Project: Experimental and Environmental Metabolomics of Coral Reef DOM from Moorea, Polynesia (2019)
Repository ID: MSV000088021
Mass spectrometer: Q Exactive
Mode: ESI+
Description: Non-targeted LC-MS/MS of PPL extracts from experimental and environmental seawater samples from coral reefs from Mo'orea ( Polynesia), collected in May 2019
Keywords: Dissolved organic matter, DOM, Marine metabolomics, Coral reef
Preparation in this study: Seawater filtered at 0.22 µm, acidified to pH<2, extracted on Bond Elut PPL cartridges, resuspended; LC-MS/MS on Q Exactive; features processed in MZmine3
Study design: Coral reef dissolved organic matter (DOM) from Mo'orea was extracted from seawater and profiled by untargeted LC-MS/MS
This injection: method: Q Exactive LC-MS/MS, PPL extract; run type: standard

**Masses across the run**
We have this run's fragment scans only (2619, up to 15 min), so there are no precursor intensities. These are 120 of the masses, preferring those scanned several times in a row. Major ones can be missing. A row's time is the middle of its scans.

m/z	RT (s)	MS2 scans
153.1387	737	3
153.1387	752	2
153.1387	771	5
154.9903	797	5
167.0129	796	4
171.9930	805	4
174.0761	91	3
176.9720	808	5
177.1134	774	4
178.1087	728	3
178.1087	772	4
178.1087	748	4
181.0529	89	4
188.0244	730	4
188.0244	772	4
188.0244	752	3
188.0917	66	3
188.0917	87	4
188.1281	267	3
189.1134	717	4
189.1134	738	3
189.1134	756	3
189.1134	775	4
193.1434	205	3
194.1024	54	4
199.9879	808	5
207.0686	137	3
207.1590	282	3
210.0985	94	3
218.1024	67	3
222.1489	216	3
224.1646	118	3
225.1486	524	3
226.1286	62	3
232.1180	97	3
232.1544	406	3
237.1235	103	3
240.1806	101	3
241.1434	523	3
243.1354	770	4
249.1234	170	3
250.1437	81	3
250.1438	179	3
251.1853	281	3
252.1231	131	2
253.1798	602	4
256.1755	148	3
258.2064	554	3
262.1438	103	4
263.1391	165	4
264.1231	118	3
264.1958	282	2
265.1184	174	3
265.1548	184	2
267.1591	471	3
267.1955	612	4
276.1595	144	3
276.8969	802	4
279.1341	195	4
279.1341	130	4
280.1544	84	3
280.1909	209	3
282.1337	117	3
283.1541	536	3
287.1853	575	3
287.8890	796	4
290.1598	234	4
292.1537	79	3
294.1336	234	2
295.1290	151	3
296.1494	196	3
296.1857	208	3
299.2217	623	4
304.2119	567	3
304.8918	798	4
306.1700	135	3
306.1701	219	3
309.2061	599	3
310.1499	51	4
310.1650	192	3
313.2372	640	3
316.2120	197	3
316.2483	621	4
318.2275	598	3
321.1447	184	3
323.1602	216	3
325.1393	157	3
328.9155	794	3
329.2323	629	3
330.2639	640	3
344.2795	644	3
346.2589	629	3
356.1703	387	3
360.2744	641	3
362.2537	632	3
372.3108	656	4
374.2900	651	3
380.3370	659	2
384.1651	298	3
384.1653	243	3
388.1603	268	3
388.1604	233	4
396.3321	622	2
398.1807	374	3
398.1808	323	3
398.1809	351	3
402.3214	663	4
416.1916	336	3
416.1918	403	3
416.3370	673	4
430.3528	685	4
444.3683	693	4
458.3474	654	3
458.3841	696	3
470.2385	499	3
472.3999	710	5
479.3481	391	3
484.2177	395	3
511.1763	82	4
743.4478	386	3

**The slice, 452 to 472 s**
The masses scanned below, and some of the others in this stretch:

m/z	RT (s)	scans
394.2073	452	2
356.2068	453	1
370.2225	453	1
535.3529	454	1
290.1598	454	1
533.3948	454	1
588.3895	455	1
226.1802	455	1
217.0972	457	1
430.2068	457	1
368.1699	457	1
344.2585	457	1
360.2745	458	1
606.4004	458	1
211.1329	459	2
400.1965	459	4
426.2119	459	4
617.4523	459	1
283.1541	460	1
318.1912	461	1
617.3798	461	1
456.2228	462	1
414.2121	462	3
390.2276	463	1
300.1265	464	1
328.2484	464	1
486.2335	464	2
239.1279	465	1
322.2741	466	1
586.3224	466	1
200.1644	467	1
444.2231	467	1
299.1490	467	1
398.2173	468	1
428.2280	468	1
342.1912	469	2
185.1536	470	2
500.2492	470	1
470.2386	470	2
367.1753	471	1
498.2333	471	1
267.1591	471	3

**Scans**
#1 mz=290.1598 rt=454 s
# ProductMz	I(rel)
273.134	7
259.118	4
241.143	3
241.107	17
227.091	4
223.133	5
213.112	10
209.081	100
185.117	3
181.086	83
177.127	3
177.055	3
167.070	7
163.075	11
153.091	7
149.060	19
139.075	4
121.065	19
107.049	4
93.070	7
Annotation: C13H24NO6+; most likely C13H20O6 as [M+NH4]+. No structure assigned.
Peak assignments: 93.070 = C7H9+; 121.065 = C8H9O+; 149.060 = C9H9O2+; 153.091 = C9H13O2+; 163.075 = C10H11O2+; 181.086 = C10H13O3+; 209.081 = C11H13O4+; 213.112 = C11H17O4+ loss of C2H7NO2; 227.091 = C11H15O5+; 241.107 = C12H17O5+; 273.134 = C13H21O6+ loss of NH3
Chance of each structure for C13H20O6 [M+NH4]+: 11% trimethyl hept-4-ene-1,1,7-tricarboxylate, COC(=O)CCC=CCCC(C(=O)OC)C(=O)OC; 3% C=C(C(=O)OC)C(CCCCC(=O)OC)C(=O)OC (in silico); 86% something else

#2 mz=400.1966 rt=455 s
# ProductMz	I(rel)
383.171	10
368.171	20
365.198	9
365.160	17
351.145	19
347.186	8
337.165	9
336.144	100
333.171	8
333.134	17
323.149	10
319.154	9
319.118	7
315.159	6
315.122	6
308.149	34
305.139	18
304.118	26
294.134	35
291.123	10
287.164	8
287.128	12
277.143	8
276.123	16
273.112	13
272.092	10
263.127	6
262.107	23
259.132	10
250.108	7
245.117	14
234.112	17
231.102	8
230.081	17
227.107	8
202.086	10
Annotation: The ion is C19H30NO8+.
Peak assignments: 202.086 = C12H12NO2+; 234.112 = C13H16NO3+; 250.108 = C13H16NO4+; 259.132 = C16H19O3+; 263.127 = C15H19O4+; 273.112 = C16H17O4+; 277.143 = C16H21O4+; 287.128 = C17H19O4+; 287.164 = C18H23O3+; 291.123 = C16H19O5+; 294.134 = C15H20NO5+; 304.118 = C16H18NO5+; 305.139 = C17H21O5+; 308.149 = C16H22NO5+ loss of C3H8O3; 315.122 = C18H19O5+; 319.118 = C17H19O6+; 319.154 = C18H23O5+; 323.149 = C17H23O6+ loss of C2H7NO2; 333.134 = C18H21O6+; 336.144 = C17H22NO6+; 337.165 = C18H25O6+ loss of CH5NO2; 351.145 = C18H23O7+; 365.160 = C19H25O7+ loss of H2O + NH3; 368.171 = C18H26NO7+ loss of CH4O; 383.171 = C19H27O8+ loss of NH3

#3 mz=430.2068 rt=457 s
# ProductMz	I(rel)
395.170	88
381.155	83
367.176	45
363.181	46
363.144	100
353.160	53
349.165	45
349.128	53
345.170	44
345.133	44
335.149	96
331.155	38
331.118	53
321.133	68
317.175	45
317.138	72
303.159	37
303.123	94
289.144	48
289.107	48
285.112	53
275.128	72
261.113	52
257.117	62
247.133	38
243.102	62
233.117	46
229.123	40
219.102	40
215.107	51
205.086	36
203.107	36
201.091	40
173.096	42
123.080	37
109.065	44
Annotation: C20H32NO9+; most likely C20H28O9 as [M+NH4]+. No structure assigned.
Peak assignments: 109.065 = C7H9O+; 123.080 = C8H11O+; 173.096 = C12H13O+; 201.091 = C13H13O2+; 203.107 = C13H15O2+; 205.086 = C12H13O3+; 215.107 = C14H15O2+; 219.102 = C13H15O3+; 229.123 = C15H17O2+; 233.117 = C14H17O3+; 247.133 = C15H19O3+; 285.112 = C17H17O4+; 289.144 = C17H21O4+; 303.123 = C17H19O5+; 303.159 = C18H23O4+; 317.138 = C18H21O5+; 317.175 = C19H25O4+; 321.133 = C17H21O6+; 331.118 = C18H19O6+; 331.155 = C19H23O5+; 335.149 = C18H23O6+; 345.133 = C19H21O6+; 349.128 = C18H21O7+; 349.165 = C19H25O6+; 353.160 = C18H25O7+ loss of C2H7NO2; 363.144 = C19H23O7+; 367.176 = C19H27O7+ loss of CH5NO2; 381.155 = C19H25O8+; 395.170 = C20H27O8+ loss of H2O + NH3

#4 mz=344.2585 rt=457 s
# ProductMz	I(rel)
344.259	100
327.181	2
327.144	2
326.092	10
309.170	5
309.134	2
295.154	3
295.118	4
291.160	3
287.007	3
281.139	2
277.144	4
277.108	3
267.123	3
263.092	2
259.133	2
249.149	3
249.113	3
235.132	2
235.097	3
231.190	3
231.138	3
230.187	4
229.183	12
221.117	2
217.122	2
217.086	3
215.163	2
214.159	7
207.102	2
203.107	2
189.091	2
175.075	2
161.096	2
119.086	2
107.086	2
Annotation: Best ion formula, uncertain: C22H34NO2+.

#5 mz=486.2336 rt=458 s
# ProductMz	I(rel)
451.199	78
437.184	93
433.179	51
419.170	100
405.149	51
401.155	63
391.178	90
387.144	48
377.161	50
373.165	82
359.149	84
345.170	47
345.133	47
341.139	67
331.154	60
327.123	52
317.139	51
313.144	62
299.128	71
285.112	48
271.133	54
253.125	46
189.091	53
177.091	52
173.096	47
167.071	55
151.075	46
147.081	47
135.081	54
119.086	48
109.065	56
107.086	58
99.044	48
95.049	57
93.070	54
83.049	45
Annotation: C23H36NO10+; most likely C23H32O10 as [M+NH4]+. No structure assigned.
Peak assignments: 83.049 = C5H7O+; 93.070 = C7H9+; 95.049 = C6H7O+; 99.044 = C5H7O2+; 107.086 = C8H11+; 109.065 = C7H9O+; 119.086 = C9H11+; 135.081 = C9H11O+; 147.081 = C10H11O+; 151.075 = C9H11O2+; 167.071 = C9H11O3+; 173.096 = C12H13O+; 177.091 = C11H13O2+; 189.091 = C12H13O2+; 341.139 = C20H21O5+; 345.170 = C20H25O5+; 359.149 = C20H23O6+; 373.165 = C21H25O6+; 377.161 = C20H25O7+; 387.144 = C21H23O7+; 419.170 = C22H27O8+

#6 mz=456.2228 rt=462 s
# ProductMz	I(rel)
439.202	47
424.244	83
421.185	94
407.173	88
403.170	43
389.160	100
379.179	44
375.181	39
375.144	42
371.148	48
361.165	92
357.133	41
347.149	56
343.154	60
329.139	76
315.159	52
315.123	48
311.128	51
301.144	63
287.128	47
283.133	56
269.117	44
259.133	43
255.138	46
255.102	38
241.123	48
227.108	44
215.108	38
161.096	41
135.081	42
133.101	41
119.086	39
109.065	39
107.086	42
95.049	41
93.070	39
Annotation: The ion is C22H34NO9+.
Peak assignments: 93.070 = C7H9+; 95.049 = C6H7O+; 107.086 = C8H11+; 109.065 = C7H9O+; 119.086 = C9H11+; 133.101 = C10H13+; 135.081 = C9H11O+; 161.096 = C11H13O+; 215.108 = C14H15O2+; 227.108 = C15H15O2+; 241.123 = C16H17O2+; 259.133 = C16H19O3+; 311.128 = C19H19O4+; 315.159 = C19H23O4+; 329.139 = C19H21O5+; 343.154 = C20H23O5+; 347.149 = C19H23O6+; 357.133 = C20H21O6+; 361.165 = C20H25O6+; 371.148 = C21H23O6+; 375.144 = C20H23O7+; 375.181 = C21H27O6+; 389.160 = C21H25O7+; 421.185 = C22H29O8+ loss of H2O + NH3

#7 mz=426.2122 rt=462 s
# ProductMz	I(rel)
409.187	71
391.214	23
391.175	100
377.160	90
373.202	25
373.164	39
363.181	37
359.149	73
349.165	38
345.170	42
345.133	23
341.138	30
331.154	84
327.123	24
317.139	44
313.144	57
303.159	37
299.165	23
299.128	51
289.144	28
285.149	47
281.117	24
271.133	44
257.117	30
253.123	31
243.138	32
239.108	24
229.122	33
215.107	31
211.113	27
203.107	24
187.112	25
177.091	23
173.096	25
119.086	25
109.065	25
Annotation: C21H32NO8+; most likely C21H28O8 as [M+NH4]+. No structure assigned.
Peak assignments: 109.065 = C7H9O+; 119.086 = C9H11+; 173.096 = C12H13O+; 177.091 = C11H13O2+; 187.112 = C13H15O+; 203.107 = C13H15O2+; 211.113 = C15H15O+; 215.107 = C14H15O2+; 229.122 = C15H17O2+; 243.138 = C16H19O2+; 281.117 = C18H17O3+; 285.149 = C18H21O3+; 289.144 = C17H21O4+; 299.128 = C18H19O4+; 299.165 = C19H23O3+; 303.159 = C18H23O4+; 313.144 = C19H21O4+; 317.139 = C18H21O5+; 327.123 = C19H19O5+; 331.154 = C19H23O5+; 341.138 = C20H21O5+; 345.133 = C19H21O6+; 345.170 = C20H25O5+; 349.165 = C19H25O6+ loss of C2H7NO2; 359.149 = C20H23O6+; 363.181 = C20H27O6+ loss of CH5NO2; 373.164 = C21H25O6+ loss of 2 H2O + NH3; 377.160 = C20H25O7+; 391.175 = C21H27O7+ loss of H2O + NH3

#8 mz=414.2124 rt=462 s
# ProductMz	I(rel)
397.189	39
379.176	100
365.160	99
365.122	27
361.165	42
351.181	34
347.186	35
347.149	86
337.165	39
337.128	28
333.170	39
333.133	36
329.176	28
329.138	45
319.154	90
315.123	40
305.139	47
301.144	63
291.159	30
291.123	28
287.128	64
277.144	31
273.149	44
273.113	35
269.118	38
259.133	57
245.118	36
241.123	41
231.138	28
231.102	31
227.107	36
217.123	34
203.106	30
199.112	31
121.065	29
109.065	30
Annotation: C20H32NO8+; most likely C20H28O8 as [M+NH4]+. No structure assigned.
Peak assignments: 109.065 = C7H9O+; 121.065 = C8H9O+; 199.112 = C14H15O+; 203.106 = C13H15O2+; 217.123 = C14H17O2+; 227.107 = C15H15O2+; 231.138 = C15H19O2+; 269.118 = C17H17O3+; 273.149 = C17H21O3+; 277.144 = C16H21O4+; 287.128 = C17H19O4+; 291.159 = C17H23O4+; 301.144 = C18H21O4+; 305.139 = C17H21O5+; 315.123 = C18H19O5+; 319.154 = C18H23O5+; 329.138 = C19H21O5+; 333.133 = C18H21O6+; 333.170 = C19H25O5+; 337.128 = C17H21O7+; 337.165 = C18H25O6+ loss of C2H7NO2; 347.149 = C19H23O6+; 351.181 = C19H27O6+ loss of CH5NO2; 361.165 = C20H25O6+ loss of 2 H2O + NH3; 365.160 = C19H25O7+; 379.176 = C20H27O7+ loss of H2O + NH3

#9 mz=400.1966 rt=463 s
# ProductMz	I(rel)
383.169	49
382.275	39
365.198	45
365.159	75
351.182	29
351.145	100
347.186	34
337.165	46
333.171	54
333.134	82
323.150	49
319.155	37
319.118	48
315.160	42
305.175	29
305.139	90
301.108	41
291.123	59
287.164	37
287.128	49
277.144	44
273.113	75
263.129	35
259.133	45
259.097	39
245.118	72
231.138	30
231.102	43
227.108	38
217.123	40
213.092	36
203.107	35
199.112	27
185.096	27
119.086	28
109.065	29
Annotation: C19H30NO8+; most likely C19H26O8 as [M+NH4]+. No structure assigned.
Peak assignments: 109.065 = C7H9O+; 119.086 = C9H11+; 185.096 = C13H13O+; 199.112 = C14H15O+; 203.107 = C13H15O2+; 213.092 = C14H13O2+; 217.123 = C14H17O2+; 231.138 = C15H19O2+; 259.133 = C16H19O3+; 263.129 = C15H19O4+; 273.113 = C16H17O4+; 277.144 = C16H21O4+; 287.128 = C17H19O4+; 287.164 = C18H23O3+; 291.123 = C16H19O5+; 301.108 = C17H17O5+; 305.139 = C17H21O5+; 305.175 = C18H25O4+ loss of CH5NO4; 319.118 = C17H19O6+; 319.155 = C18H23O5+; 323.150 = C17H23O6+ loss of C2H7NO2; 333.134 = C18H21O6+; 337.165 = C18H25O6+ loss of CH5NO2; 351.145 = C18H23O7+; 365.159 = C19H25O7+ loss of H2O + NH3; 383.169 = C19H27O8+ loss of NH3

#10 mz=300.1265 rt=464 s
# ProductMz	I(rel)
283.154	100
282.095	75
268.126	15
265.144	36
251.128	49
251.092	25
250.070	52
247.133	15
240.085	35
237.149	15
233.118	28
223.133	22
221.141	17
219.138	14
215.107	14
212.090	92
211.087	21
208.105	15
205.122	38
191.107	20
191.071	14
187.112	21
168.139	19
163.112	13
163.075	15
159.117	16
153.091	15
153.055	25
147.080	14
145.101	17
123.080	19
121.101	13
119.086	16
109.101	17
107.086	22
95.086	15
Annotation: Probably not a sample metabolite as such: calcium adduct ion, CaC16H22NO2+.

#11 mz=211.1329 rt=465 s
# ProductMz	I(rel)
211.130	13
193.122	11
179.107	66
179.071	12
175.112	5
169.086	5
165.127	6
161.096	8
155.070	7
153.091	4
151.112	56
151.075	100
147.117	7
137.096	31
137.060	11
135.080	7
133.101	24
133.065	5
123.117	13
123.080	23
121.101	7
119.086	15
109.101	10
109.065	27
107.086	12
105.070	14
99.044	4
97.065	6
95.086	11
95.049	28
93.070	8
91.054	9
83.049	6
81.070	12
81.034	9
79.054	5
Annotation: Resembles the [M+H]+ spectrum of Methyl jasmonate (CCC=CCC1C(=O)CCC1CC(=O)OC, m/z 225.1485); the precursor differs by -CH2. That gives C12H18O3 ([M+H]+). The formula is firmer than the structure.
Peak assignments: 79.054 = C6H7+; 81.034 = C5H5O+; 81.070 = C6H9+; 83.049 = C5H7O+; 91.054 = C7H7+; 93.070 = C7H9+; 95.049 = C6H7O+; 95.086 = C7H11+; 97.065 = C6H9O+; 105.070 = C8H9+; 107.086 = C8H11+; 109.065 = C7H9O+; 109.101 = C8H13+; 119.086 = C9H11+ loss of C3H8O3; 121.101 = C9H13+ loss of C3H6O3; 123.080 = C8H11O+ loss of C4H8O2; 123.117 = C9H15+ loss of C3H4O3; 133.101 = C10H13+ loss of C2H6O3; 135.080 = C9H11O+ loss of C3H8O2; 137.060 = C8H9O2+ loss of C4H10O; 137.096 = C9H13O+ loss of C3H6O2; 147.117 = C11H15+ loss of CH2O2 + H2O; 151.075 = C9H11O2+ loss of C3H8O; 151.112 = C10H15O+ loss of C2H4O2; 155.070 = C8H11O3+ loss of C4H8; 161.096 = C11H13O+; 165.127 = C11H17O+ loss of CH2O2; 169.086 = C9H13O3+ loss of C3H6; 175.112 = C12H15O+ loss of 2 H2O; 179.107 = C11H15O2+ loss of CH4O; 193.122 = C12H17O2+ loss of H2O

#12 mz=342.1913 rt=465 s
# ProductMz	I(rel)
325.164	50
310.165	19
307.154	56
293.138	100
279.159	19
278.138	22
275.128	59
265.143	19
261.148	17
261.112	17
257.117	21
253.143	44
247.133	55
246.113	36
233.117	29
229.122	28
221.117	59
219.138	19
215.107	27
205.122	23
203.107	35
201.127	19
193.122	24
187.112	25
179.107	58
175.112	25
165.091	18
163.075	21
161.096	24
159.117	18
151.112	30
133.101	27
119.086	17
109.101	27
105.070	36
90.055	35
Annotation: The ion is C17H28NO6+.
Peak assignments: 105.070 = C8H9+; 109.101 = C8H13+; 119.086 = C9H11+; 133.101 = C10H13+; 151.112 = C10H15O+; 159.117 = C12H15+; 161.096 = C11H13O+; 163.075 = C10H11O2+; 165.091 = C10H13O2+; 175.112 = C12H15O+; 179.107 = C11H15O2+; 187.112 = C13H15O+; 193.122 = C12H17O2+; 201.127 = C14H17O+; 205.122 = C13H17O2+; 215.107 = C14H15O2+; 219.138 = C14H19O2+; 221.117 = C13H17O3+; 229.122 = C15H17O2+; 233.117 = C14H17O3+; 246.113 = C14H16NO3+; 247.133 = C15H19O3+; 253.143 = C14H21O4+ loss of C3H7NO2; 257.117 = C16H17O3+; 261.112 = C15H17O4+; 261.148 = C16H21O3+; 265.143 = C15H21O4+ loss of C2H7NO2; 275.128 = C16H19O4+; 278.138 = C15H20NO4+; 279.159 = C16H23O4+ loss of CH5NO2; 293.138 = C16H21O5+; 307.154 = C17H23O5+ loss of H2O + NH3; 310.165 = C16H24NO5+ loss of CH4O; 325.164 = C17H25O6+ loss of NH3

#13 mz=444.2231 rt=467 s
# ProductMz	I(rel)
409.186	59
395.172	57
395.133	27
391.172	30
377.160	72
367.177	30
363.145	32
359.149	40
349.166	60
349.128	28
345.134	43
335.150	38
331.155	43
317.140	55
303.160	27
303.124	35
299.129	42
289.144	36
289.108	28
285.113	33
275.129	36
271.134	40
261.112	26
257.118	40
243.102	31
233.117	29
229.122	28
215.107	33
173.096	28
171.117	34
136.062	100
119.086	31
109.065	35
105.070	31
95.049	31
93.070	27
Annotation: C21H34NO9+; most likely C21H30O9 as [M+NH4]+. No structure assigned.
Peak assignments: 93.070 = C7H9+; 95.049 = C6H7O+; 105.070 = C8H9+; 109.065 = C7H9O+; 119.086 = C9H11+; 171.117 = C13H15+; 173.096 = C12H13O+; 215.107 = C14H15O2+; 229.122 = C15H17O2+; 233.117 = C14H17O3+; 243.102 = C15H15O3+; 299.129 = C18H19O4+; 303.160 = C18H23O4+; 317.140 = C18H21O5+; 331.155 = C19H23O5+; 345.134 = C19H21O6+; 349.128 = C18H21O7+; 349.166 = C19H25O6+; 359.149 = C20H23O6+; 363.145 = C19H23O7+; 377.160 = C20H25O7+; 409.186 = C21H29O8+ loss of H2O + NH3

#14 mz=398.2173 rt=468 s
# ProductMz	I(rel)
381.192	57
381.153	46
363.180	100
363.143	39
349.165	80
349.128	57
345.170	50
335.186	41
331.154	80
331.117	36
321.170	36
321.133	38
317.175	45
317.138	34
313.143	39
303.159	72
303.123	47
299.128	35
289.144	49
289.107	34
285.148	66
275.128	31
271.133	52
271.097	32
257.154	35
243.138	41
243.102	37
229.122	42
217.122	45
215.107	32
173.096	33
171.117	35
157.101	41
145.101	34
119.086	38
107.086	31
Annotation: C20H32NO7+; most likely C20H28O7 as [M+NH4]+. No structure assigned.
Peak assignments: 107.086 = C8H11+; 119.086 = C9H11+; 145.101 = C11H13+; 157.101 = C12H13+; 171.117 = C13H15+; 173.096 = C12H13O+; 215.107 = C14H15O2+; 217.122 = C14H17O2+; 257.154 = C17H21O2+; 271.133 = C17H19O3+; 285.148 = C18H21O3+; 289.144 = C17H21O4+; 299.128 = C18H19O4+; 303.123 = C17H19O5+; 303.159 = C18H23O4+; 313.143 = C19H21O4+; 317.138 = C18H21O5+; 317.175 = C19H25O4+; 321.133 = C17H21O6+; 321.170 = C18H25O5+ loss of C2H7NO2; 331.154 = C19H23O5+; 335.186 = C19H27O5+ loss of CH5NO2; 345.170 = C20H25O5+ loss of 2 H2O + NH3; 349.165 = C19H25O6+; 363.180 = C20H27O6+ loss of H2O + NH3; 381.192 = C20H29O7+ loss of NH3

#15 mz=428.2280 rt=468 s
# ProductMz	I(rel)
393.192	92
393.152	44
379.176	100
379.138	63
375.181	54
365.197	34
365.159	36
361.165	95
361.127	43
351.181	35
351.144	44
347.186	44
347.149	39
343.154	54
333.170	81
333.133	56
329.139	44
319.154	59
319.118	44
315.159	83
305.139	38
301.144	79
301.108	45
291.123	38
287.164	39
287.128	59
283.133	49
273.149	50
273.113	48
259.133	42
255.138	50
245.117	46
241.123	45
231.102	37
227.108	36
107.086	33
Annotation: C21H34NO8+; most likely C21H30O8 as [M+NH4]+. No structure assigned.
Peak assignments: 107.086 = C8H11+; 227.108 = C15H15O2+; 231.102 = C14H15O3+; 283.133 = C18H19O3+; 287.164 = C18H23O3+; 301.144 = C18H21O4+; 315.159 = C19H23O4+; 319.154 = C18H23O5+; 329.139 = C19H21O5+; 333.133 = C18H21O6+; 333.170 = C19H25O5+; 343.154 = C20H23O5+; 347.149 = C19H23O6+; 347.186 = C20H27O5+; 351.144 = C18H23O7+; 351.181 = C19H27O6+ loss of C2H7NO2; 361.165 = C20H25O6+; 365.159 = C19H25O7+; 365.197 = C20H29O6+ loss of CH5NO2; 375.181 = C21H27O6+ loss of 2 H2O + NH3; 379.176 = C20H27O7+; 393.192 = C21H29O7+ loss of H2O + NH3

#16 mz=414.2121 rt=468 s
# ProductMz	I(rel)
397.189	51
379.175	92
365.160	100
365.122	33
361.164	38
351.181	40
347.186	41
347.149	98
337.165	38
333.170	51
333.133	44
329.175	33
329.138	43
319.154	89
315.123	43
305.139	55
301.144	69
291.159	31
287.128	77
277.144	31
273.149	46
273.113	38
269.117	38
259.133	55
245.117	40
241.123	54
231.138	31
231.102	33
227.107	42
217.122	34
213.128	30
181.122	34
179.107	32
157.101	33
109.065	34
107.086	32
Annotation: C20H32NO8+; most likely C20H28O8 as [M+NH4]+. No structure assigned.
Peak assignments: 107.086 = C8H11+; 109.065 = C7H9O+; 157.101 = C12H13+; 179.107 = C11H15O2+; 181.122 = C11H17O2+; 213.128 = C15H17O+; 217.122 = C14H17O2+; 227.107 = C15H15O2+; 231.138 = C15H19O2+; 269.117 = C17H17O3+; 273.149 = C17H21O3+; 277.144 = C16H21O4+; 287.128 = C17H19O4+; 291.159 = C17H23O4+; 301.144 = C18H21O4+; 305.139 = C17H21O5+; 315.123 = C18H19O5+; 319.154 = C18H23O5+; 329.138 = C19H21O5+; 333.133 = C18H21O6+; 333.170 = C19H25O5+; 337.165 = C18H25O6+ loss of C2H7NO2; 347.149 = C19H23O6+; 351.181 = C19H27O6+ loss of CH5NO2; 361.164 = C20H25O6+ loss of 2 H2O + NH3; 365.160 = C19H25O7+; 379.175 = C20H27O7+ loss of H2O + NH3

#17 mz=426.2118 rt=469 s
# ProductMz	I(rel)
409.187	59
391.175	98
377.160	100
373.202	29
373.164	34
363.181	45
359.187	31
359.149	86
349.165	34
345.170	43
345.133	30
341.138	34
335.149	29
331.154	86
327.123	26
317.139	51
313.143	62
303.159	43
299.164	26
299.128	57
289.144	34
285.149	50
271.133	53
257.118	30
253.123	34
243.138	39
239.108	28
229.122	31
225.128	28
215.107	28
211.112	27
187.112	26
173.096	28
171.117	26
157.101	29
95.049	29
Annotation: C21H32NO8+; most likely C21H28O8 as [M+NH4]+. No structure assigned.
Peak assignments: 95.049 = C6H7O+; 157.101 = C12H13+; 171.117 = C13H15+; 173.096 = C12H13O+; 187.112 = C13H15O+; 211.112 = C15H15O+; 215.107 = C14H15O2+; 225.128 = C16H17O+; 229.122 = C15H17O2+; 243.138 = C16H19O2+; 285.149 = C18H21O3+; 289.144 = C17H21O4+; 299.128 = C18H19O4+; 299.164 = C19H23O3+; 303.159 = C18H23O4+; 313.143 = C19H21O4+; 317.139 = C18H21O5+; 327.123 = C19H19O5+; 331.154 = C19H23O5+; 335.149 = C18H23O6+ loss of C3H9NO2; 341.138 = C20H21O5+; 345.133 = C19H21O6+; 345.170 = C20H25O5+; 349.165 = C19H25O6+ loss of C2H7NO2; 359.149 = C20H23O6+; 363.181 = C20H27O6+ loss of CH5NO2; 373.164 = C21H25O6+ loss of 2 H2O + NH3; 377.160 = C20H25O7+; 391.175 = C21H27O7+ loss of H2O + NH3; 409.187 = C21H29O8+ loss of NH3

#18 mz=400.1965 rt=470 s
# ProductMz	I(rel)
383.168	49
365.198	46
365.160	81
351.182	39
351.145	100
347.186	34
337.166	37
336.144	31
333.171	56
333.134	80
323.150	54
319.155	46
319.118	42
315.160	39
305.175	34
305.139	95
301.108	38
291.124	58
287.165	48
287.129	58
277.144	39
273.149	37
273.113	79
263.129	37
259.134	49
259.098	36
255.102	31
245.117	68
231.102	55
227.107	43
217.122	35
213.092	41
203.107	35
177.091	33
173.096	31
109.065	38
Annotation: The ion is C19H30NO8+.
Peak assignments: 109.065 = C7H9O+; 173.096 = C12H13O+; 177.091 = C11H13O2+; 203.107 = C13H15O2+; 213.092 = C14H13O2+; 217.122 = C14H17O2+; 255.102 = C16H15O3+; 259.134 = C16H19O3+; 263.129 = C15H19O4+; 273.113 = C16H17O4+; 273.149 = C17H21O3+; 277.144 = C16H21O4+; 287.129 = C17H19O4+; 287.165 = C18H23O3+; 291.124 = C16H19O5+; 301.108 = C17H17O5+; 305.139 = C17H21O5+; 305.175 = C18H25O4+ loss of CH5NO4; 319.118 = C17H19O6+; 323.150 = C17H23O6+ loss of C2H7NO2; 333.134 = C18H21O6+; 336.144 = C17H22NO6+; 337.166 = C18H25O6+ loss of CH5NO2; 351.145 = C18H23O7+; 365.160 = C19H25O7+ loss of H2O + NH3

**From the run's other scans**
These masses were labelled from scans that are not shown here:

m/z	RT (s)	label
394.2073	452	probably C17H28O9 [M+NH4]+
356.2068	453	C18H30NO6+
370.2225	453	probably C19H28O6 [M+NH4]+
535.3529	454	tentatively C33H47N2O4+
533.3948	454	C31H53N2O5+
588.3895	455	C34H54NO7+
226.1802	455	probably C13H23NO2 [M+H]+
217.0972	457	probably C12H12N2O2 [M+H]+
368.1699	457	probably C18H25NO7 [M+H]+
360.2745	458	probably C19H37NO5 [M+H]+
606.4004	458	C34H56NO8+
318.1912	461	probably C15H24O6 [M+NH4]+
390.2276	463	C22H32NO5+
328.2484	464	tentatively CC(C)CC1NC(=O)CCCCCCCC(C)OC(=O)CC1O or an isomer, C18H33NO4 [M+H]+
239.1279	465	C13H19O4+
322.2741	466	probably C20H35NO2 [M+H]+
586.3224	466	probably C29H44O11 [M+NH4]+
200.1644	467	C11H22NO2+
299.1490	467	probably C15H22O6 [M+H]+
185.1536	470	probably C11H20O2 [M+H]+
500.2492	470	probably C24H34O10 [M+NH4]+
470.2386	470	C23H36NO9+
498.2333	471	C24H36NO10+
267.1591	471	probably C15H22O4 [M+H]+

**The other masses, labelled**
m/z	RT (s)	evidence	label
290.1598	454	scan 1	probably C13H20O6 [M+NH4]+
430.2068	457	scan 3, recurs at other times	probably C20H28O9 [M+NH4]+ (perhaps background, or a peak's tail)
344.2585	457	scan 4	tentatively C22H34NO2+
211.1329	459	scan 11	probably C12H18O3 [M+H]+
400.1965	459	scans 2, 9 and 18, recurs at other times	probably C19H26O8 [M+NH4]+ (perhaps background, or a peak's tail)
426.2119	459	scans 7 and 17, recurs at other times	probably C21H28O8 [M+NH4]+ (perhaps background, or a peak's tail)
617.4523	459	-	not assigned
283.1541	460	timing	probably [M+H-H2O]+ of the molecule that gives 318.1912 (C15H24O6)
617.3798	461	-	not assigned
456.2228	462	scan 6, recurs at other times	C22H34NO9+ (perhaps background, or a peak's tail)
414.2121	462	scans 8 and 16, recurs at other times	probably C20H28O8 [M+NH4]+ (perhaps background, or a peak's tail)
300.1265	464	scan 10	probably a calcium adduct ion
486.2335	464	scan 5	probably C23H32O10 [M+NH4]+
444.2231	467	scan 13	probably C21H30O9 [M+NH4]+
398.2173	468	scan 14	probably C20H28O7 [M+NH4]+
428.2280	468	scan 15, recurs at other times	probably C21H30O8 [M+NH4]+ (perhaps background, or a peak's tail)
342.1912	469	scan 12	C17H28NO6+
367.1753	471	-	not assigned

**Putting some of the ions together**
- At 461 s, 2 masses probably come from one molecule, C15H24O6: 318.1912 [M+NH4]+ and 283.1541 [M+H-H2O]+.